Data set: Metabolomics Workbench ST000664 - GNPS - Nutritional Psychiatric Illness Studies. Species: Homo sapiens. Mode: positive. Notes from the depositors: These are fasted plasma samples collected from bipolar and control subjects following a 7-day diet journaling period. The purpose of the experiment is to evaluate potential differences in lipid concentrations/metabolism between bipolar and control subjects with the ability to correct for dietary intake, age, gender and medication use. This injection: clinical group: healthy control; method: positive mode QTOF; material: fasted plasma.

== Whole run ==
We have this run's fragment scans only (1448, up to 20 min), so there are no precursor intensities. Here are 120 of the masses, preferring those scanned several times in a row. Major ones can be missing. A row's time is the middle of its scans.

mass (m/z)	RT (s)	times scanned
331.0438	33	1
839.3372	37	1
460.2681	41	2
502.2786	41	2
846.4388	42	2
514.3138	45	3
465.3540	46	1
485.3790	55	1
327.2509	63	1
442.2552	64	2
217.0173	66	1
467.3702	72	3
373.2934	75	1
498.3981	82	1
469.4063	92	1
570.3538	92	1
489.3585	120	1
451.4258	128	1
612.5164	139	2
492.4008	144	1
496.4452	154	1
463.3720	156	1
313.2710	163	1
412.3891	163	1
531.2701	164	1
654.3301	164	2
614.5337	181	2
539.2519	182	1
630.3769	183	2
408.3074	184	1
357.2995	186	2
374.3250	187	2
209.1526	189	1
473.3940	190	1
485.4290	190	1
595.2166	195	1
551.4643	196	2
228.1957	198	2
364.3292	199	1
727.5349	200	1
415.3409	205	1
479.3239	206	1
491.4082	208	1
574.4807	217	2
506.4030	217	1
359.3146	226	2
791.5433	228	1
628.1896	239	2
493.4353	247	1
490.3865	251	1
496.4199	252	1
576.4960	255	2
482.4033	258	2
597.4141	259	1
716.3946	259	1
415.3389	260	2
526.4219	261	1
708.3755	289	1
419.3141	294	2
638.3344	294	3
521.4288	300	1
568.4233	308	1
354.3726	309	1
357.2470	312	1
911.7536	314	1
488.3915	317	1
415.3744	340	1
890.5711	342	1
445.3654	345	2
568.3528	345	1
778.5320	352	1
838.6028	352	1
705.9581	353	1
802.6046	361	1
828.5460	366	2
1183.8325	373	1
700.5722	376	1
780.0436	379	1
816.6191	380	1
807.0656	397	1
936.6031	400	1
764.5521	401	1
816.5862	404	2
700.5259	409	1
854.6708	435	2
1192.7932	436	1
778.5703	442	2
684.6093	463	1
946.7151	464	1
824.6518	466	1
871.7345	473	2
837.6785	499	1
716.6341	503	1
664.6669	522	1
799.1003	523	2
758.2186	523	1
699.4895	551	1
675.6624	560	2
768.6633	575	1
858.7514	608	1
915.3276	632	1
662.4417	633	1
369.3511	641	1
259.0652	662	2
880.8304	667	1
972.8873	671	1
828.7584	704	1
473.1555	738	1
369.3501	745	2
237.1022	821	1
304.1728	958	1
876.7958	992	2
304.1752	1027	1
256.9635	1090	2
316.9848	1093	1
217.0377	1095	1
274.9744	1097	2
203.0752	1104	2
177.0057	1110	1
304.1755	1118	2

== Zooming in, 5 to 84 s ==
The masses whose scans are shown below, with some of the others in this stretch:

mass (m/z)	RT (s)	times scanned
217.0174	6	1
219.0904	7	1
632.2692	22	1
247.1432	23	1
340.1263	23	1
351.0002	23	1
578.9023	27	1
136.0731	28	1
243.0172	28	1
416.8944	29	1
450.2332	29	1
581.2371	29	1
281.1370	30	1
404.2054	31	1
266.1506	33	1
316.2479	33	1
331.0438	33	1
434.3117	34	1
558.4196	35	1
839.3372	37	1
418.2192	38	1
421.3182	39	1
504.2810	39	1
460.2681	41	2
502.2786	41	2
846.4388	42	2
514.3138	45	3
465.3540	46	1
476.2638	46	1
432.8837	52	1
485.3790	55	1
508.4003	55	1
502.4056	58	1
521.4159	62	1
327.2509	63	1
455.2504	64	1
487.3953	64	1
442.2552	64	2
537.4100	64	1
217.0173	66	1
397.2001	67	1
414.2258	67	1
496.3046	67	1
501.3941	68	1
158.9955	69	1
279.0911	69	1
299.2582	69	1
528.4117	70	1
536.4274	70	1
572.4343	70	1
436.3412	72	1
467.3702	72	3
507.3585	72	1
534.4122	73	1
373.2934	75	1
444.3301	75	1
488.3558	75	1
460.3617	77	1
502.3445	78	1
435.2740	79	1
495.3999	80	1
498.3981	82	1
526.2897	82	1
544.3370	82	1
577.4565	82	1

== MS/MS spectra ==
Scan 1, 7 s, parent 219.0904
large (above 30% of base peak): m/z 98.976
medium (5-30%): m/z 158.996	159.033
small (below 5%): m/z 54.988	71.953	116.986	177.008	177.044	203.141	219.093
Reads as metal adduct ion.

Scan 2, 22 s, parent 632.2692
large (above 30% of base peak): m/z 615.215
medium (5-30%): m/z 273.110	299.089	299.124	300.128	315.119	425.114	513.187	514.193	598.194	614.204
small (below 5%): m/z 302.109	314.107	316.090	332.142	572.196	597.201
Best ion formula, uncertain: C33H38N5O8+. This ion alone may not settle the call.

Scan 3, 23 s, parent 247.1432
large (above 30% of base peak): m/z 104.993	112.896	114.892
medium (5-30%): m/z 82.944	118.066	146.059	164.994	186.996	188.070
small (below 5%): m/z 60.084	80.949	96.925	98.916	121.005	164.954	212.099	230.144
Mass differences fit C3H9N to 188.070. Small ions: 118.066 C8H8N+.

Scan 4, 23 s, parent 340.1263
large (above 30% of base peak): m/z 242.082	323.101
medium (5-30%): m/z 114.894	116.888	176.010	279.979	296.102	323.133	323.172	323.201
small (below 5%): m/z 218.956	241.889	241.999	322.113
Mass differences fit NH3 to 323.101. Best ion formula, uncertain: C18H18N3O4+. This scan alone may not settle the call.

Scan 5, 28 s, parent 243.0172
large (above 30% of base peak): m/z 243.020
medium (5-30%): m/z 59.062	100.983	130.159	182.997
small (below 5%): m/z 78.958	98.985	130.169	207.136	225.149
Mass differences fit C2H4O2 to 182.997.

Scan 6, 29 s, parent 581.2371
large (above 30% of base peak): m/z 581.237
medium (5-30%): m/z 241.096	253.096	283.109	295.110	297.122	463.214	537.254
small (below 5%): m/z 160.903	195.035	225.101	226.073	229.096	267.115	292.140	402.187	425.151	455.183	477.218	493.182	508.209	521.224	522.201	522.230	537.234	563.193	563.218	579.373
Ion C33H33N4O6+, likely [M+H]+ of C33H32N4O6; structure open.
Possible structures for C33H32N4O6 [M+H]+ (probability): C#CC1=C(C)C(=O)NC1=Cc1[nH]c(C=C2N=C(C=C3NC(=O)C(C=C)=C3C)C(C)=C2CCC(=O)O)c(CCC(=O)O)c1C (in silico) 7% | C=CC1=C(C)C(=Cc2[nH]c(C=C3NC(=O)C(C=CC(=O)O)=C3C)c(C)c2C=C)N=C1C=C1NC(=O)C(CCC(=O)O)=C1C (in silico) 3% | something else 90%

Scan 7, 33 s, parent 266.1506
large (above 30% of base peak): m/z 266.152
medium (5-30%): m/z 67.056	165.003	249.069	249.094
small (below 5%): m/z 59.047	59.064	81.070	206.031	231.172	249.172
Best ion formula, uncertain: C13H25KNO2+. This ion alone may not settle the call.

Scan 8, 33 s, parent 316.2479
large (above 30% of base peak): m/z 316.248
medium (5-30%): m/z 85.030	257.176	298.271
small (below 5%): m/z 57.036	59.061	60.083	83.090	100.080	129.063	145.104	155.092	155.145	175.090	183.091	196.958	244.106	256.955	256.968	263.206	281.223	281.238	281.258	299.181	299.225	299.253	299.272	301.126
Mass differences fit C3H9N to 257.176. Composition C17H34NO4+; not identified further.

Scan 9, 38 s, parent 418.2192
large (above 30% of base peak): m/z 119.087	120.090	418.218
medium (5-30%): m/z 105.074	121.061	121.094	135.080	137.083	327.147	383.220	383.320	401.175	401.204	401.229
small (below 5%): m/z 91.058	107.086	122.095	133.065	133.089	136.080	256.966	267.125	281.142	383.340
Small ions: 119.087 C9H11+, 107.086 C8H11+.

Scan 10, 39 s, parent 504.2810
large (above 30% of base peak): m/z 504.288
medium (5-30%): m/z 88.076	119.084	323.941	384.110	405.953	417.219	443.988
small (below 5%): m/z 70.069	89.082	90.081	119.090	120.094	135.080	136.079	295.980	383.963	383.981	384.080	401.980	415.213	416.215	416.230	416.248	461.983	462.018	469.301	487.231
Small ions: 88.076 C4H10NO+.

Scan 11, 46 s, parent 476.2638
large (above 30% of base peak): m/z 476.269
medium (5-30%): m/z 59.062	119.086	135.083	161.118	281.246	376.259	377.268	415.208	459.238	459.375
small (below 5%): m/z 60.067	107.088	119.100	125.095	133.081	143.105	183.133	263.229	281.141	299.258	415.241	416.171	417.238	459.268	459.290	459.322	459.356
Mass differences fit NH3 to 459.238. Small ions: 161.118 C8H17O3+, 119.086 C9H11+.

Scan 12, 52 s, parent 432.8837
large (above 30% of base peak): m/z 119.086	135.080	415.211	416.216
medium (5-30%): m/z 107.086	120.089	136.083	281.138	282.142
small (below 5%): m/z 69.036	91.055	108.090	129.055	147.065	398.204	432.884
Reads as inorganic or metal-containing ion. This scan alone may not settle the call.

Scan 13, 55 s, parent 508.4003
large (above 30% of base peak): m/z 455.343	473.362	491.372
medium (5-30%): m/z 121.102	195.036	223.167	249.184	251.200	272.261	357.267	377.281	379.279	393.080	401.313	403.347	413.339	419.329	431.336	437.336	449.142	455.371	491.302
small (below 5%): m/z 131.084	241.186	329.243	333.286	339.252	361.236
Composition C30H54NO5+; not identified further. This scan alone may not settle the call.

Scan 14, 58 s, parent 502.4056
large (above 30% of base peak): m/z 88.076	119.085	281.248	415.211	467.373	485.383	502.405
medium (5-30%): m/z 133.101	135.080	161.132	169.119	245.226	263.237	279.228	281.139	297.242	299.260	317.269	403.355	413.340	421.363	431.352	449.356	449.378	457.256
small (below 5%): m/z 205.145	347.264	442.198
Mass differences fit NH3 to 485.383, H2O + NH3 to 467.373. Best ion formula, uncertain: C28H56NO6+. This scan alone may not settle the call.

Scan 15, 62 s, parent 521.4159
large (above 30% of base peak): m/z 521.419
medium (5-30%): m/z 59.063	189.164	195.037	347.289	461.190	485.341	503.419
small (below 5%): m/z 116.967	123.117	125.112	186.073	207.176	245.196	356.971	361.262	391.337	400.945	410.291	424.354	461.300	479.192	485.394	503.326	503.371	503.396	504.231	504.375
Small ions: 123.117 C9H15+.

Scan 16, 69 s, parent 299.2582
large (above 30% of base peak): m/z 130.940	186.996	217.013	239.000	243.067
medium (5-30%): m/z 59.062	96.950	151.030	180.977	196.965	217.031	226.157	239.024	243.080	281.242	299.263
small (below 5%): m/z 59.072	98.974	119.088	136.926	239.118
Best ion formula, uncertain: C18H35O3+. Some main peaks are unassigned, so the spectrum may be mixed.

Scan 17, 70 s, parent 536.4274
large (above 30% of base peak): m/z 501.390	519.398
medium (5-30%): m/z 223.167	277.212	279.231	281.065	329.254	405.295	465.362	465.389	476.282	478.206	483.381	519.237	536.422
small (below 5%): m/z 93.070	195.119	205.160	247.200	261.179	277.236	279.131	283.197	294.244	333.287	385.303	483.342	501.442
Best ion formula, uncertain: C32H58NO5+. This scan alone may not settle the call.

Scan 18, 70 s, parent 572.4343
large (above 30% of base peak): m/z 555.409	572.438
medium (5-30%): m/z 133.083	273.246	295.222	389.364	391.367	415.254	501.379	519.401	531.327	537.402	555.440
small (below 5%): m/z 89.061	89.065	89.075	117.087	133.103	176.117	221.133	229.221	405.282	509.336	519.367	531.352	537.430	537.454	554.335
Mass differences fit NH3 to 555.409, H2O + NH3 to 537.402. Ion C28H62NO10+, likely [M+NH4]+ of C28H58O10; structure open. Class: Organooxygen compounds. This scan alone may not settle the call.
Possible structures for C28H58O10 [M+NH4]+ (probability): CCCCCCCCCCOCCOCCOCCOCCOCCOCCOCCOCCOCCO 46% | CC(C)CCCCCCCOCCOCCOCCOCCOCCOCCOCCOCCOCCO 5% | something else 49%

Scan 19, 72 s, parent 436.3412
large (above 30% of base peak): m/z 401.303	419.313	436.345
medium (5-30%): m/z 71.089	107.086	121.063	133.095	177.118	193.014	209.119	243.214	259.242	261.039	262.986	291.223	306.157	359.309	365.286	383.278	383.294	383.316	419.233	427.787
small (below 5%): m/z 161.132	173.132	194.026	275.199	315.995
Best ion formula, uncertain: C26H46NO4+. This scan alone may not settle the call.

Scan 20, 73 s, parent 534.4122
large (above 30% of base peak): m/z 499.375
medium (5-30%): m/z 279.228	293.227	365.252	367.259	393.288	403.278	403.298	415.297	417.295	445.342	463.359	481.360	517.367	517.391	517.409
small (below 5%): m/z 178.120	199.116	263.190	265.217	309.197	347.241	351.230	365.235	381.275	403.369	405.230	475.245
Mass differences fit NH3 to 517.391. Best ion formula, uncertain: C32H56NO5+. This scan alone may not settle the call.

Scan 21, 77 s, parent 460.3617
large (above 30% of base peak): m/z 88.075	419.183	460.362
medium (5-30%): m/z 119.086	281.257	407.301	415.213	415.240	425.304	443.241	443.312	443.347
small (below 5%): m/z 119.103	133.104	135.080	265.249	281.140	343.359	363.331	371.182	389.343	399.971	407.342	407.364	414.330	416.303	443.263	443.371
Small ions: 119.086 C9H11+, 88.075 C4H10NO+.

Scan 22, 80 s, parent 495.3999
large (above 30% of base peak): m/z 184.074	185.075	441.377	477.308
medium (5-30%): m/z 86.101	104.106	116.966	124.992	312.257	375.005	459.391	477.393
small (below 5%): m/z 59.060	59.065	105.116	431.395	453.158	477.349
Mass differences fit H2O to 477.393. Small ions: 104.106 C5H14NO+.

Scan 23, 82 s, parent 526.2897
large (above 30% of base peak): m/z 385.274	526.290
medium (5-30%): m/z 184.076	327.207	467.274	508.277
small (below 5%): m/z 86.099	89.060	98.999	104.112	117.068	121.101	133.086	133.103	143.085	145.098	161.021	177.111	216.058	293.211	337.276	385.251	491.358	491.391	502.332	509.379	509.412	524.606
Mass differences fit C2H8NO4P to 385.274. Best ion formula, uncertain: C27H45NO7P+. Class: Glycerophospholipids.

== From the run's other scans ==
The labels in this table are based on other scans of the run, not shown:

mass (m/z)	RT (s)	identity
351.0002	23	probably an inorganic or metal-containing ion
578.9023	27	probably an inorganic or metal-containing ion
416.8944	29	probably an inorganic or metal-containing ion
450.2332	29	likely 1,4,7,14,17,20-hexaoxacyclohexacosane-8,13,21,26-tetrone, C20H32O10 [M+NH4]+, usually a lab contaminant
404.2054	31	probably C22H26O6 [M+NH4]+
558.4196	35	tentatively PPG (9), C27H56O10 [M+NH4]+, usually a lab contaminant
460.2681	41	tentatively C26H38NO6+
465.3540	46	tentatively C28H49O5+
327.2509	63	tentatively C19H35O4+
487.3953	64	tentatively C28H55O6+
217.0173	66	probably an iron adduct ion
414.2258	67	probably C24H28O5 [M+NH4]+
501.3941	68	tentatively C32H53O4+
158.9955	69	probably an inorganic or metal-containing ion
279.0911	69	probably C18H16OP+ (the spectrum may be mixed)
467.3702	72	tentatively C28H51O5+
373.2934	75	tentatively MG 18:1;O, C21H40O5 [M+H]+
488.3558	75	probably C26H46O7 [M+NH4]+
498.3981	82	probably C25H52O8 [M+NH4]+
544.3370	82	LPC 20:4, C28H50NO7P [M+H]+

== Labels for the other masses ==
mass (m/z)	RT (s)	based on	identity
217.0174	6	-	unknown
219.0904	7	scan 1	probably a metal adduct ion
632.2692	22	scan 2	tentatively C33H38N5O8+
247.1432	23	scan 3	unknown
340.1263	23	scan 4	tentatively C18H18N3O4+
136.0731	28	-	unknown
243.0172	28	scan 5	unknown
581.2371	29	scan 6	probably C33H32N4O6 [M+H]+
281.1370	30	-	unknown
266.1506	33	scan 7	tentatively C13H25KNO2+
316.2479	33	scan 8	probably C17H34NO4+
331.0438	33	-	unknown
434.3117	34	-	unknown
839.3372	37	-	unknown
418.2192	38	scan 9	unknown
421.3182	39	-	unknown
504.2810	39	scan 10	unknown
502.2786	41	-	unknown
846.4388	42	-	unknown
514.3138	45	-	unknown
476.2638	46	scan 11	unknown
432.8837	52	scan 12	probably an inorganic or metal-containing ion
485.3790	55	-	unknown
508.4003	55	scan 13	probably C30H54NO5+
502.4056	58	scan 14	tentatively C28H56NO6+
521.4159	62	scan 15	unknown
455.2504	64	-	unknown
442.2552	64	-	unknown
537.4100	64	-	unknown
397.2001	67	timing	probably [M+H]+ of the molecule that gives 414.2258 (C24H28O5)
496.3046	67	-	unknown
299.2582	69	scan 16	tentatively C18H35O3+ (the spectrum may be mixed)
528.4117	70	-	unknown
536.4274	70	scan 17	tentatively C32H58NO5+
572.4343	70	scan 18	probably C28H58O10 [M+NH4]+
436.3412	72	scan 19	tentatively C26H46NO4+
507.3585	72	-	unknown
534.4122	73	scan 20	tentatively C32H56NO5+
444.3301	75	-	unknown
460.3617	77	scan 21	unknown
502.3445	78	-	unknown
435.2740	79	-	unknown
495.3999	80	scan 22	unknown
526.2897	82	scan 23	tentatively C27H45NO7P+
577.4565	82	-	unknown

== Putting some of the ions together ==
- At 67 s, 2 masses probably come from one molecule, C24H28O5: 414.2258 [M+NH4]+ and 397.2001 [M+H]+.